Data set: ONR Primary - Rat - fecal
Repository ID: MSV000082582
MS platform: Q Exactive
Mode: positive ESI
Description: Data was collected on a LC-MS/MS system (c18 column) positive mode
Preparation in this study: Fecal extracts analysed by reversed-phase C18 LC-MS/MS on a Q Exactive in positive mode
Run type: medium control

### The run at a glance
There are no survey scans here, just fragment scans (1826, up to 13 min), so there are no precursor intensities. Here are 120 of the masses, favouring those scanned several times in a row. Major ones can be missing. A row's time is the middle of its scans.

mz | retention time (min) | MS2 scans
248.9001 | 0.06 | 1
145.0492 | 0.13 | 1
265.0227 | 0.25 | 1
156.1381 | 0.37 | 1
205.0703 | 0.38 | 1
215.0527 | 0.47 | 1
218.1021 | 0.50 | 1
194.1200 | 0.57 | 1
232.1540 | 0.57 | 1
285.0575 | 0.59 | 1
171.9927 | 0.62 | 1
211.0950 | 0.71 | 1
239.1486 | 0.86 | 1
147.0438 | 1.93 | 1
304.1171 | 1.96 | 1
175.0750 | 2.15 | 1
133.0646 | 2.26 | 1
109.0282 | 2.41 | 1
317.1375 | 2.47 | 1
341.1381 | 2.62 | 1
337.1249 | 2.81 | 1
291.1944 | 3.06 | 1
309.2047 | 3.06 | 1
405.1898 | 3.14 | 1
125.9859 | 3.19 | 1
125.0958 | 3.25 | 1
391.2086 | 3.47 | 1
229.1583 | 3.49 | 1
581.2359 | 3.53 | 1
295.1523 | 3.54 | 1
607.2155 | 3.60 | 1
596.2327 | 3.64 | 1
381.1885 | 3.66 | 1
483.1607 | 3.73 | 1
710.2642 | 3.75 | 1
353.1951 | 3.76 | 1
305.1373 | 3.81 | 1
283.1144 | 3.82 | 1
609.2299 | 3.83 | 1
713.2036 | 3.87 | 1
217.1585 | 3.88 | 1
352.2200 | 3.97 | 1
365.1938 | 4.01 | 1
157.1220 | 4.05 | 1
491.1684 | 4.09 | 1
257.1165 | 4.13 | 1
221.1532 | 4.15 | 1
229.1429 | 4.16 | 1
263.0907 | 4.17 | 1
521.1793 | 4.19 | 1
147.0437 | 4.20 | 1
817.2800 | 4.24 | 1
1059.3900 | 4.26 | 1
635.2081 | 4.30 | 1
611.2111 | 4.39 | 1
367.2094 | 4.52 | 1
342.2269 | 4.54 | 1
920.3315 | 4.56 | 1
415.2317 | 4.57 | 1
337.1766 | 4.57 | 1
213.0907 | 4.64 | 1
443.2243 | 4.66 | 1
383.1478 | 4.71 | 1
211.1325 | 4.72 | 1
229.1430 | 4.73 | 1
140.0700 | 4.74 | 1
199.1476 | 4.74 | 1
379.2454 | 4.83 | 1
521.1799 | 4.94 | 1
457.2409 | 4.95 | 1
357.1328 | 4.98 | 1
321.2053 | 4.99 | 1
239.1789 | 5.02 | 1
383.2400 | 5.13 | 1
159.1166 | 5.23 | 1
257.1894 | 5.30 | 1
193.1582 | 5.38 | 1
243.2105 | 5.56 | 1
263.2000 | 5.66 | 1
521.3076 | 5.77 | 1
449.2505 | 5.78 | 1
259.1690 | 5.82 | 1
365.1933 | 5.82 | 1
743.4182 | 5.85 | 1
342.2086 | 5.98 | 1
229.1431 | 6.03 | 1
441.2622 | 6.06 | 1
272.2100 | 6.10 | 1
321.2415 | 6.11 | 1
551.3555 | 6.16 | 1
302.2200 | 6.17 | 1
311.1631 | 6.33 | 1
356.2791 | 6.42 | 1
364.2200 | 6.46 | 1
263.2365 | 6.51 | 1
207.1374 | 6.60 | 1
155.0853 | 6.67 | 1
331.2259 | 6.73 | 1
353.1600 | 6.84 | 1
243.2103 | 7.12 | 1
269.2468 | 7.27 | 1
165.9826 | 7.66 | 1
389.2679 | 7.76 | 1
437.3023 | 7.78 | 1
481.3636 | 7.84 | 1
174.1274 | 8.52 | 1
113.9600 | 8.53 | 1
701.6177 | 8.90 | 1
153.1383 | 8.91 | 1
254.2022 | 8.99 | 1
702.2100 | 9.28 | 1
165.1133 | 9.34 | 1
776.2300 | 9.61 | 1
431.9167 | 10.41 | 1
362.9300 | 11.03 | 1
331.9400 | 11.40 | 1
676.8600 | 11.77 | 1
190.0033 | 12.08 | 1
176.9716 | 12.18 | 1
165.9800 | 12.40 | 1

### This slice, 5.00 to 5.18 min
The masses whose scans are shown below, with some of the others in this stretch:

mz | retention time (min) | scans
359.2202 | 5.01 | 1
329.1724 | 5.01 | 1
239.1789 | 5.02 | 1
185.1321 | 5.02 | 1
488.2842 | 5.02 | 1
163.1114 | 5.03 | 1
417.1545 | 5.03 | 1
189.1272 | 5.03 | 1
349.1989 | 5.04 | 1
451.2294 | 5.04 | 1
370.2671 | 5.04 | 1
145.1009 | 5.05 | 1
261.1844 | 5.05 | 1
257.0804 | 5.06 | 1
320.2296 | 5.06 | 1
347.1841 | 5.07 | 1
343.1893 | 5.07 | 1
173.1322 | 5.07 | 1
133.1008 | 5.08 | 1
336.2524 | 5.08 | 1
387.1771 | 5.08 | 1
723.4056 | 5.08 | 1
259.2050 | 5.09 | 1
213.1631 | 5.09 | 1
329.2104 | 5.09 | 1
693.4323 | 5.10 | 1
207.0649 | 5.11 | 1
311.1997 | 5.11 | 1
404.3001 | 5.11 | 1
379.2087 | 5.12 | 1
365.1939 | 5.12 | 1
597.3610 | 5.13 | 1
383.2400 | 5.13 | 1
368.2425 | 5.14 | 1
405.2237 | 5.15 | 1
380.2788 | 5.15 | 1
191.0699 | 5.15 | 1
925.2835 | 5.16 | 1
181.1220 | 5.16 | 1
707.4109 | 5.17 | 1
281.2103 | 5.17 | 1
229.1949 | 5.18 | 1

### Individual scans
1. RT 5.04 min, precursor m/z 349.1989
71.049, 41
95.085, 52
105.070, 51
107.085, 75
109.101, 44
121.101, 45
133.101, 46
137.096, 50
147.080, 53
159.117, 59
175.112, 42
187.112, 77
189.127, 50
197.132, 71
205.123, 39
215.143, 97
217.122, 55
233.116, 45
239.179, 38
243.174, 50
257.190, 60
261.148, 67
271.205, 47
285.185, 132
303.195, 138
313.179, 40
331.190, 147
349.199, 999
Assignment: C20H29O5+; most likely C20H28O5 as [M+H]+. No structure assigned. Estimated probability 0.89.
Peak formulas, by exact mass:
  71.049 = C4H7O+
  95.085 = C7H11+
  105.070 = C8H9+
  107.085 = C8H11+
  109.101 = C8H13+
  121.101 = C9H13+
  133.101 = C10H13+
  137.096 = C9H13O+
  147.080 = C10H11O+
  159.117 = C12H15+
  175.112 = C12H15O+
  187.112 = C13H15O+
  189.127 = C13H17O+
  197.132 = C15H17+
  205.123 = C13H17O2+
  215.143 = C15H19O+
  217.122 = C14H17O2+
  233.116 = C14H17O3+
  239.179 = C18H23+
  243.174 = C17H23O+
  257.190 = C18H25O+ loss of C2H4O4
  261.148 = C16H21O3+ loss of C4H8O2
  271.205 = C19H27O+ loss of CH2O4
  285.185 = C19H25O2+ loss of CH2O2 + H2O
  303.195 = C19H27O3+ loss of CH2O2
  313.179 = C20H25O3+ loss of 2 H2O
  331.190 = C20H27O4+ loss of H2O
  349.199 = precursor

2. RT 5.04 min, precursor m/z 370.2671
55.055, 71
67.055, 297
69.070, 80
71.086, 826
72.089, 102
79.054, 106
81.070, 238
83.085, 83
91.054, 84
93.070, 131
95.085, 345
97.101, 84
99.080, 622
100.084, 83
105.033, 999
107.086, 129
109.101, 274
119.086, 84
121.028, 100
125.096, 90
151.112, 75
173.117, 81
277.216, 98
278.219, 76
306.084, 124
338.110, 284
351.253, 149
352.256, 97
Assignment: Fragments with one fitting formula: 173.117 C9H17O3+, 151.112 C10H15O+, 125.096 C8H13O+, 119.086 C9H11+, 109.101 C8H13+, 107.086 C8H11+, 99.080 C6H11O+, 97.101 C7H13+, 95.085 C7H11+, 93.070 C7H9+, 91.054 C7H7+, 83.085 C6H11+, 81.070 C6H9+, 79.054 C6H7+, 71.086 C5H11+, 69.070 C5H9+, 67.055 C5H7+. No formula scored well. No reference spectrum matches.

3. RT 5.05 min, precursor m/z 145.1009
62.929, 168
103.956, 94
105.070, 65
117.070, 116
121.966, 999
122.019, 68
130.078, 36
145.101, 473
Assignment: Ion formula probably C11H13+. May be an in-source fragment. Some main peaks are unassigned, so the spectrum may be mixed.

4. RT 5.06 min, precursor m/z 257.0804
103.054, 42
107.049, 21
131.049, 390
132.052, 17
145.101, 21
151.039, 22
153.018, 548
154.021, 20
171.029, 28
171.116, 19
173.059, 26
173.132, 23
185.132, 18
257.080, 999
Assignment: Neutral formula C15H12O4 ([M+H]+); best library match Pinocembrin, SMILES O=C1CC(c2ccccc2)Oc2cc(O)cc(O)c21.
Peak formulas, by exact mass:
  103.054 = C8H7+
  107.049 = C7H7O+
  131.049 = C9H7O+
  151.039 = C8H7O3+
  153.018 = C7H5O4+
  173.059 = C11H9O2+ loss of C4H4O2
  257.080 = precursor

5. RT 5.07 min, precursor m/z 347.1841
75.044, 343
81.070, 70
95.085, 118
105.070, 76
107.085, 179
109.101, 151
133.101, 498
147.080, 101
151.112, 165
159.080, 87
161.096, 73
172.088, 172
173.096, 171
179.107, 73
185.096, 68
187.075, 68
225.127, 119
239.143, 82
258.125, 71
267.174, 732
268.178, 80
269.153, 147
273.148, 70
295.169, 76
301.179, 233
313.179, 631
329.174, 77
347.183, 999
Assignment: Ion formula probably C20H27O5+. Estimated probability 0.78.
Peak formulas, by exact mass:
  75.044 = C3H7O2+
  81.070 = C6H9+
  95.085 = C7H11+
  105.070 = C8H9+
  107.085 = C8H11+
  109.101 = C8H13+
  133.101 = C10H13+
  147.080 = C10H11O+
  151.112 = C10H15O+
  159.080 = C11H11O+
  161.096 = C11H13O+
  172.088 = C12H12O+•
  173.096 = C12H13O+
  179.107 = C11H15O2+
  185.096 = C13H13O+
  187.075 = C12H11O2+
  225.127 = C16H17O+
  239.143 = C17H19O+
  267.174 = C19H23O+ loss of CH4O4
  269.153 = C18H21O2+ loss of C2H6O3
  273.148 = C17H21O3+ loss of C3H6O2
  301.179 = C19H25O3+ loss of CH2O2
  329.174 = C20H25O4+ loss of H2O
  347.183 = precursor

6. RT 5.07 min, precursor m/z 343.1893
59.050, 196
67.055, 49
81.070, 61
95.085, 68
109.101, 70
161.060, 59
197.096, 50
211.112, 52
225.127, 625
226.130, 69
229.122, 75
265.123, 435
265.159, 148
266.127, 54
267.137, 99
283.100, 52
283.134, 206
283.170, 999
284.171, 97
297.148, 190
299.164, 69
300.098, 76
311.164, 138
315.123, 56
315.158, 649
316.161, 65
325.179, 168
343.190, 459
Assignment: Composition C21H27O4+; not identified further. Estimated probability 1.00. Class: Prenol lipids.
Peak formulas, by exact mass:
  59.050 = C3H7O+
  67.055 = C5H7+
  81.070 = C6H9+
  95.085 = C7H11+
  109.101 = C8H13+
  161.060 = C10H9O2+
  197.096 = C14H13O+
  211.112 = C15H15O+
  225.127 = C16H17O+
  229.122 = C15H17O2+
  265.123 = C18H17O2+
  265.159 = C19H21O+ loss of C2H6O3
  267.137 = C18H19O2+ loss of C3H8O2
  283.170 = C19H23O2+ loss of C2H4O2
  297.148 = C19H21O3+ loss of C2H6O
  299.164 = C19H23O3+ loss of C2H4O
  311.164 = C20H23O3+ loss of CH4O
  315.158 = C19H23O4+ loss of C2H4
  325.179 = C21H25O3+ loss of H2O
  343.190 = precursor

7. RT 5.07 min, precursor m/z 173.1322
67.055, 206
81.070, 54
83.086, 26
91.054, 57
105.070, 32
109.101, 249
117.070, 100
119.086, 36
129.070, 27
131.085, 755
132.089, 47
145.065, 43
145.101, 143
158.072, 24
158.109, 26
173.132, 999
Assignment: Composition C13H17+; not identified further. Estimated probability 1.00.
Structure candidates, most likely first:
  1,1,6-Trimethyl-1,2-dihydronaphthalene, Cc1ccc2c(c1)C=CCC2(C)C as [M+H]+: 0.19
  4,6,7-trimethyl-1,2,3,4-tetrahydronaphthalen-1-ol, Cc1cc2c(cc1C)C(O)CCC2C as [M+H-H2O]+: 0.09
  2,2,4,7-tetramethyl-1,3-dihydroinden-1-ol, Cc1ccc(C)c2c1CC(C)(C)C2O as [M+H-H2O]+: 0.05
  not listed: 0.67
Peak formulas, by exact mass:
  67.055 = C5H7+
  81.070 = C6H9+ loss of C7H8
  91.054 = C7H7+ loss of C6H10
  105.070 = C8H9+ loss of C5H8
  109.101 = C8H13+ loss of C5H4
  117.070 = C9H9+ loss of C4H8
  119.086 = C9H11+ loss of C4H6
  131.085 = C10H11+ loss of C3H6
  145.101 = C11H13+ loss of C2H4
  173.132 = precursor

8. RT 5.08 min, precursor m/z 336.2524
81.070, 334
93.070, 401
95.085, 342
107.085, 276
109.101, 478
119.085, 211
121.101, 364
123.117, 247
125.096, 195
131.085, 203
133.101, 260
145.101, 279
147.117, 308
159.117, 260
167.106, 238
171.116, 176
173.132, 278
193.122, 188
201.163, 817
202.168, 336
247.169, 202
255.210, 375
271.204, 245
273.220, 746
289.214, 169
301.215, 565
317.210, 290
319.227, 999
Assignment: Composition C20H34NO3+; not identified further. Estimated probability 1.00.
Peak formulas, by exact mass:
  81.070 = C6H9+
  93.070 = C7H9+
  95.085 = C7H11+
  107.085 = C8H11+
  109.101 = C8H13+
  119.085 = C9H11+
  121.101 = C9H13+
  123.117 = C9H15+
  125.096 = C8H13O+
  131.085 = C10H11+
  133.101 = C10H13+
  145.101 = C11H13+
  147.117 = C11H15+
  159.117 = C12H15+
  167.106 = C10H15O2+
  171.116 = C13H15+
  173.132 = C13H17+
  193.122 = C12H17O2+
  201.163 = C15H21+
  247.169 = C16H23O2+ loss of C4H11NO
  255.210 = C19H27+
  273.220 = C19H29O+ loss of CH5NO2
  301.215 = C20H29O2+ loss of H2O + NH3
  319.227 = C20H31O3+ loss of NH3

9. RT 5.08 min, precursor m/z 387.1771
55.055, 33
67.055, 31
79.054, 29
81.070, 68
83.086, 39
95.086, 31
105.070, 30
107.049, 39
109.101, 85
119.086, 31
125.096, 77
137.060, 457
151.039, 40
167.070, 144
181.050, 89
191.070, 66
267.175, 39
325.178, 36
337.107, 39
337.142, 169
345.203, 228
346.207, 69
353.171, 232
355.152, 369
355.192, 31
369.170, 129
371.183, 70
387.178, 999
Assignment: C20H28NaO6+; most likely C20H28O6 as [M+Na]+. No structure assigned. Estimated probability 0.97.
Structure candidates for C20H28O6 [M+Na]+, most likely first:
  Uprolide h, C=C1C(=O)OC2C(=O)C(C)CCCC(C)(OO)C=CCC3(C)OC3CC12: 0.30
  not listed: 0.70
Peak formulas, by exact mass:
  55.055 = C4H7+
  67.055 = C5H7+
  79.054 = C6H7+
  81.070 = C6H9+
  83.086 = C6H11+
  95.086 = C7H11+
  105.070 = C8H9+
  107.049 = C7H7O+
  109.101 = C8H13+
  119.086 = C9H11+
  125.096 = C8H13O+
  137.060 = C8H9O2+
  151.039 = C8H7O3+
  167.070 = C9H11O3+
  181.050 = C9H9O4+
  191.070 = C11H11O3+
  267.175 = C19H23O+
  325.178 = C19H26NaO3+ loss of CH2O3
  355.152 = C19H24NaO5+ loss of CH4O
  387.178 = precursor

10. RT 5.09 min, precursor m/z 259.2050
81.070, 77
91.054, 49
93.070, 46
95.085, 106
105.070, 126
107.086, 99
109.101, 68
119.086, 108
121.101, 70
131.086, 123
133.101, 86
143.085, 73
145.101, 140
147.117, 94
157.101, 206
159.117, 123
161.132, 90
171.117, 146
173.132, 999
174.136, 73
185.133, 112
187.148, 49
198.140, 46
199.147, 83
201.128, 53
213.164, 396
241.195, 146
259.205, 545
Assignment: Composition C18H27O+; not identified further. Estimated probability 1.00.
Peak formulas, by exact mass:
  81.070 = C6H9+
  91.054 = C7H7+
  93.070 = C7H9+
  95.085 = C7H11+
  105.070 = C8H9+
  107.086 = C8H11+
  109.101 = C8H13+
  119.086 = C9H11+
  121.101 = C9H13+
  131.086 = C10H11+
  133.101 = C10H13+
  143.085 = C11H11+
  145.101 = C11H13+
  147.117 = C11H15+
  157.101 = C12H13+
  159.117 = C12H15+
  161.132 = C12H17+ loss of C6H10O
  171.117 = C13H15+ loss of C5H12O
  173.132 = C13H17+ loss of C5H10O
  185.133 = C14H17+ loss of C4H10O
  187.148 = C14H19+ loss of C4H8O
  199.147 = C15H19+ loss of C3H8O
  201.128 = C14H17O+ loss of C4H10
  213.164 = C16H21+ loss of C2H6O
  241.195 = C18H25+ loss of H2O
  259.205 = precursor

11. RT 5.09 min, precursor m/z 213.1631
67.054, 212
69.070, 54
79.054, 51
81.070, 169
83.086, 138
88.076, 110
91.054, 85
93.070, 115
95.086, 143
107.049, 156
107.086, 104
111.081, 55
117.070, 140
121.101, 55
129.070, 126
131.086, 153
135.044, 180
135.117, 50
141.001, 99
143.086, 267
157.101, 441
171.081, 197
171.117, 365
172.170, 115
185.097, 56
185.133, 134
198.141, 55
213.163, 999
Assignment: Composition C16H21+; not identified further. Estimated probability 0.98.
Peak formulas, by exact mass:
  67.054 = C5H7+
  69.070 = C5H9+
  79.054 = C6H7+
  81.070 = C6H9+
  83.086 = C6H11+
  91.054 = C7H7+
  93.070 = C7H9+
  95.086 = C7H11+
  107.086 = C8H11+
  117.070 = C9H9+ loss of C7H12
  121.101 = C9H13+ loss of C7H8
  129.070 = C10H9+ loss of C6H12
  131.086 = C10H11+ loss of C6H10
  135.117 = C10H15+ loss of C6H6
  143.086 = C11H11+ loss of C5H10
  157.101 = C12H13+ loss of C4H8
  171.117 = C13H15+ loss of C3H6
  185.133 = C14H17+ loss of C2H4
  198.141 = C15H18+•
  213.163 = precursor

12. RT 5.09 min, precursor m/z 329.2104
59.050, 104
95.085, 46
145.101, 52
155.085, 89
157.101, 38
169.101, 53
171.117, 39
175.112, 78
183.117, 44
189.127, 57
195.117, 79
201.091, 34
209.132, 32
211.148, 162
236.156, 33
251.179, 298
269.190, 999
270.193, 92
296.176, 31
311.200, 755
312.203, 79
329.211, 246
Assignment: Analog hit: 9-hydroxy-7-(2-hydroxypropan-2-yl)-1,4a-dimethyl-2,3,4,9,10,10a-hexahydrophenanthrene-1-carboxylic acid | CC(C)(O)c1ccc2c(c1)C(O)CC1C(C)(C(=O)O)CCCC21C | [M+H-H2O]+ | delta +14.0157 | +CH2. That gives C21H29O3+. Likely change: one more CH2 (methylated form or homolog). The formula is firmer than the structure.
Peak formulas, by exact mass:
  59.050 = C3H7O+
  95.085 = C7H11+
  145.101 = C11H13+
  155.085 = C12H11+
  157.101 = C12H13+
  169.101 = C13H13+
  171.117 = C13H15+
  175.112 = C12H15O+
  183.117 = C14H15+
  189.127 = C13H17O+
  195.117 = C15H15+
  209.132 = C16H17+
  211.148 = C16H19+
  251.179 = C19H23+ loss of C2H6O3
  269.190 = C19H25O+ loss of C2H4O2
  311.200 = C21H27O2+ loss of H2O
  329.211 = precursor

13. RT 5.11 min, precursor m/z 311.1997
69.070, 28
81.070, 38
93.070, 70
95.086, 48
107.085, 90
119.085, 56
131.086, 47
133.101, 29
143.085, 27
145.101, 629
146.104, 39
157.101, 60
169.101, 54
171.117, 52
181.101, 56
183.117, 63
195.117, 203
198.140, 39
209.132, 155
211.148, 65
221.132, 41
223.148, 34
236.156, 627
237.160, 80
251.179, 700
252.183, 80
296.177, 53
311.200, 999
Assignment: Composition C21H27O2+; not identified further. Estimated probability 1.00.
Structure candidates, most likely first:
  Methyl 7,15-dihydroxydehydroabietate, COC(=O)C1(C)CCCC2(C)c3ccc(C(C)(C)O)cc3C(O)CC12 as [M+H-2H2O]+: 0.20
  COC(=O)C1(C)CCCC2(C)C1=CC(O)c1cc(C(C)C)ccc12 as [M+H-H2O]+: 0.17
  not listed: 0.63
Peak formulas, by exact mass:
  81.070 = C6H9+
  93.070 = C7H9+
  95.086 = C7H11+
  107.085 = C8H11+
  119.085 = C9H11+
  131.086 = C10H11+
  133.101 = C10H13+
  145.101 = C11H13+
  157.101 = C12H13+
  169.101 = C13H13+
  171.117 = C13H15+
  181.101 = C14H13+
  183.117 = C14H15+
  195.117 = C15H15+
  209.132 = C16H17+
  211.148 = C16H19+
  221.132 = C17H17+ loss of C4H10O2
  223.148 = C17H19+ loss of C4H8O2
  236.156 = C18H20+•
  251.179 = C19H23+ loss of C2H4O2
  311.200 = precursor

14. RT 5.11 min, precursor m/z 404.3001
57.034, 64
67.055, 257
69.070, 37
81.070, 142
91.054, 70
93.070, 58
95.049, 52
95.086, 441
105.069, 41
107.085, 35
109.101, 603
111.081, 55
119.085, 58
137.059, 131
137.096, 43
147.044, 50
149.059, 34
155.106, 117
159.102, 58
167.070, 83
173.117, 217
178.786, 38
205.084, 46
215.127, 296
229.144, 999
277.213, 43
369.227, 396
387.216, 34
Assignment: Ion formula probably C21H42NO6+.
Peak formulas, by exact mass:
  57.034 = C3H5O+
  67.055 = C5H7+
  81.070 = C6H9+
  91.054 = C7H7+
  93.070 = C7H9+
  95.049 = C6H7O+
  95.086 = C7H11+
  105.069 = C8H9+
  109.101 = C8H13+
  111.081 = C7H11O+
  119.085 = C9H11+
  137.059 = C8H9O2+
  137.096 = C9H13O+
  147.044 = C9H7O2+
  155.106 = C9H15O2+
  159.102 = C8H15O3+
  167.070 = C9H11O3+
  173.117 = C9H17O3+
  215.127 = C11H19O4+
  229.144 = C12H21O4+

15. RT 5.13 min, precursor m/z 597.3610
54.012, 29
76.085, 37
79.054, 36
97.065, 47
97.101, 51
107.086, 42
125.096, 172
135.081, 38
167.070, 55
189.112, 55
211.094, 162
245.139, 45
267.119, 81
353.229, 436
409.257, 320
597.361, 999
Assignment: C30H54NaO10+; most likely C30H54O10 as [M+Na]+. No structure assigned. Estimated probability 0.85.
Peak formulas, by exact mass:
  79.054 = C6H7+
  97.065 = C6H9O+
  97.101 = C7H13+
  107.086 = C8H11+
  125.096 = C8H13O+
  135.081 = C9H11O+
  167.070 = C9H11O3+
  189.112 = C9H17O4+
  211.094 = C9H16NaO4+
  245.139 = C12H21O5+
  353.229 = C18H34NaO5+
  409.257 = C23H37O6+
  597.361 = precursor

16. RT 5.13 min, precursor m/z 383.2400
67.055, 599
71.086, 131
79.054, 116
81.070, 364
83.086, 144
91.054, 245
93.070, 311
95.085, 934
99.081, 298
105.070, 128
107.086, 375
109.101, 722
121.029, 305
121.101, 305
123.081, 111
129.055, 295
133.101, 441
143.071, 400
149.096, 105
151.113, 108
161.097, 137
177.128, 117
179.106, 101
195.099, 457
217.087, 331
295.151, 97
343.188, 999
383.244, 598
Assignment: Fragments with one fitting formula: 149.096 C10H13O+, 143.071 C7H11O3+, 133.101 C10H13+, 123.081 C8H11O+, 121.101 C9H13+, 109.101 C8H13+, 107.086 C8H11+, 105.070 C8H9+, 99.081 C6H11O+, 95.085 C7H11+, 93.070 C7H9+, 91.054 C7H7+, 83.086 C6H11+, 81.070 C6H9+, 79.054 C6H7+, 71.086 C5H11+, 67.055 C5H7+. Commonly read as 91.054 (benzyl or tropylium), though other structures fit. No formula scored well. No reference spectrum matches.

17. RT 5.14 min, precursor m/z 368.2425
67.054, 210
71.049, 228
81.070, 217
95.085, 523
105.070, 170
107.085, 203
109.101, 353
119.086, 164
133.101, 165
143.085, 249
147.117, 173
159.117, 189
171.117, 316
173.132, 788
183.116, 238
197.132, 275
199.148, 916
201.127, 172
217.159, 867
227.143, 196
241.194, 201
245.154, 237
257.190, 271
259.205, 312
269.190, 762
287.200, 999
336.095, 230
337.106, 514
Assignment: C20H34NO5+; most likely C20H30O5 as [M+NH4]+. No structure assigned. Estimated probability 0.98.
Peak formulas, by exact mass:
  67.054 = C5H7+
  71.049 = C4H7O+
  81.070 = C6H9+
  95.085 = C7H11+
  105.070 = C8H9+
  107.085 = C8H11+
  109.101 = C8H13+
  119.086 = C9H11+
  133.101 = C10H13+
  143.085 = C11H11+
  147.117 = C11H15+
  159.117 = C12H15+
  171.117 = C13H15+
  173.132 = C13H17+
  183.116 = C14H15+
  197.132 = C15H17+
  199.148 = C15H19+
  201.127 = C14H17O+
  217.159 = C15H21O+
  257.190 = C18H25O+
  259.205 = C18H27O+
  269.190 = C19H25O+
  287.200 = C19H27O2+

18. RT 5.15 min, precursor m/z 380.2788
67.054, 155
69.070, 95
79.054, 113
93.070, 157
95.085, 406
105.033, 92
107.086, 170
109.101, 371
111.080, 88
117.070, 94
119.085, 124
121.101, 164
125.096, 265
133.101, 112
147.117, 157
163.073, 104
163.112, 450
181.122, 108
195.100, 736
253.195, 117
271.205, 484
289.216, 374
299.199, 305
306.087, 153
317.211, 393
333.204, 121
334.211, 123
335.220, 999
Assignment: C22H38NO4+; most likely C22H34O4 as [M+NH4]+. No structure assigned. Estimated probability 0.80.
Peak formulas, by exact mass:
  67.054 = C5H7+
  69.070 = C5H9+
  79.054 = C6H7+
  93.070 = C7H9+
  95.085 = C7H11+
  105.033 = C7H5O+
  107.086 = C8H11+
  109.101 = C8H13+
  111.080 = C7H11O+
  117.070 = C9H9+
  119.085 = C9H11+
  121.101 = C9H13+
  125.096 = C8H13O+
  133.101 = C10H13+
  147.117 = C11H15+
  163.112 = C11H15O+
  181.122 = C11H17O2+
  253.195 = C19H25+
  271.205 = C19H27O+
  289.216 = C19H29O2+ loss of C3H9NO2
  299.199 = C20H27O2+
  317.211 = C20H29O3+

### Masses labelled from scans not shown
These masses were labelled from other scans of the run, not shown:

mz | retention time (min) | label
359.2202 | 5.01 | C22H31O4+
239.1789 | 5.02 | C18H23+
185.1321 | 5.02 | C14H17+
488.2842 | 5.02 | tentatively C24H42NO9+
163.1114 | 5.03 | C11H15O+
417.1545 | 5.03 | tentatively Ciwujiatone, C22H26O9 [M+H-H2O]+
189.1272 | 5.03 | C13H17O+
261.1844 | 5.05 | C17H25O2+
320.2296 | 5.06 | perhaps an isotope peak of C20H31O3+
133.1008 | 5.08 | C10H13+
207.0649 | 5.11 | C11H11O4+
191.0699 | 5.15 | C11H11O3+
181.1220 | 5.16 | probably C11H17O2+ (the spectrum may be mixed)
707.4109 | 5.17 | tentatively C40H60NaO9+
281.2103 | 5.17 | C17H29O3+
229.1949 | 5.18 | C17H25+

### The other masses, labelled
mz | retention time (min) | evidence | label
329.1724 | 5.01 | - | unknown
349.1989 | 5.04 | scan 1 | probably C20H28O5 [M+H]+
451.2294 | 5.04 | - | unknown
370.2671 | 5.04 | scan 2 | unknown
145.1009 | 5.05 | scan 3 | tentatively C11H13+ (the spectrum may be mixed)
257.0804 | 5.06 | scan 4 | putatively Pinocembrin, C15H12O4 [M+H]+
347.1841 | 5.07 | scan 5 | tentatively C20H27O5+
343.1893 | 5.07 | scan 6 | C21H27O4+
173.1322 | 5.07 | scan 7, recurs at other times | C13H17+ (perhaps background, or a peak's tail)
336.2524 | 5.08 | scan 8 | C20H34NO3+
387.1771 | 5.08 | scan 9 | probably C20H28O6 [M+Na]+
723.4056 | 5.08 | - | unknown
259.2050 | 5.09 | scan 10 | C18H27O+
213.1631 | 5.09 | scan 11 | C16H21+
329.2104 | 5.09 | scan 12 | C21H29O3+
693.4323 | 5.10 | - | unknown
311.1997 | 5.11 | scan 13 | C21H27O2+
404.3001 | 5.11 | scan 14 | tentatively C21H42NO6+
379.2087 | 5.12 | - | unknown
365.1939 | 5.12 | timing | probably [M+H]+ of the molecule that gives 387.1771 (C20H28O6)
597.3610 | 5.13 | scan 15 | probably C30H54O10 [M+Na]+
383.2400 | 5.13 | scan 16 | unknown
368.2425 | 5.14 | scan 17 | probably C20H30O5 [M+NH4]+
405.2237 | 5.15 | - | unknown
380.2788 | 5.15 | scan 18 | probably C22H34O4 [M+NH4]+
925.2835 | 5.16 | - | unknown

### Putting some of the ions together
- At 5.08 min, 2 masses probably come from one molecule, C20H28O6: 387.1771 [M+Na]+ and 365.1939 [M+H]+.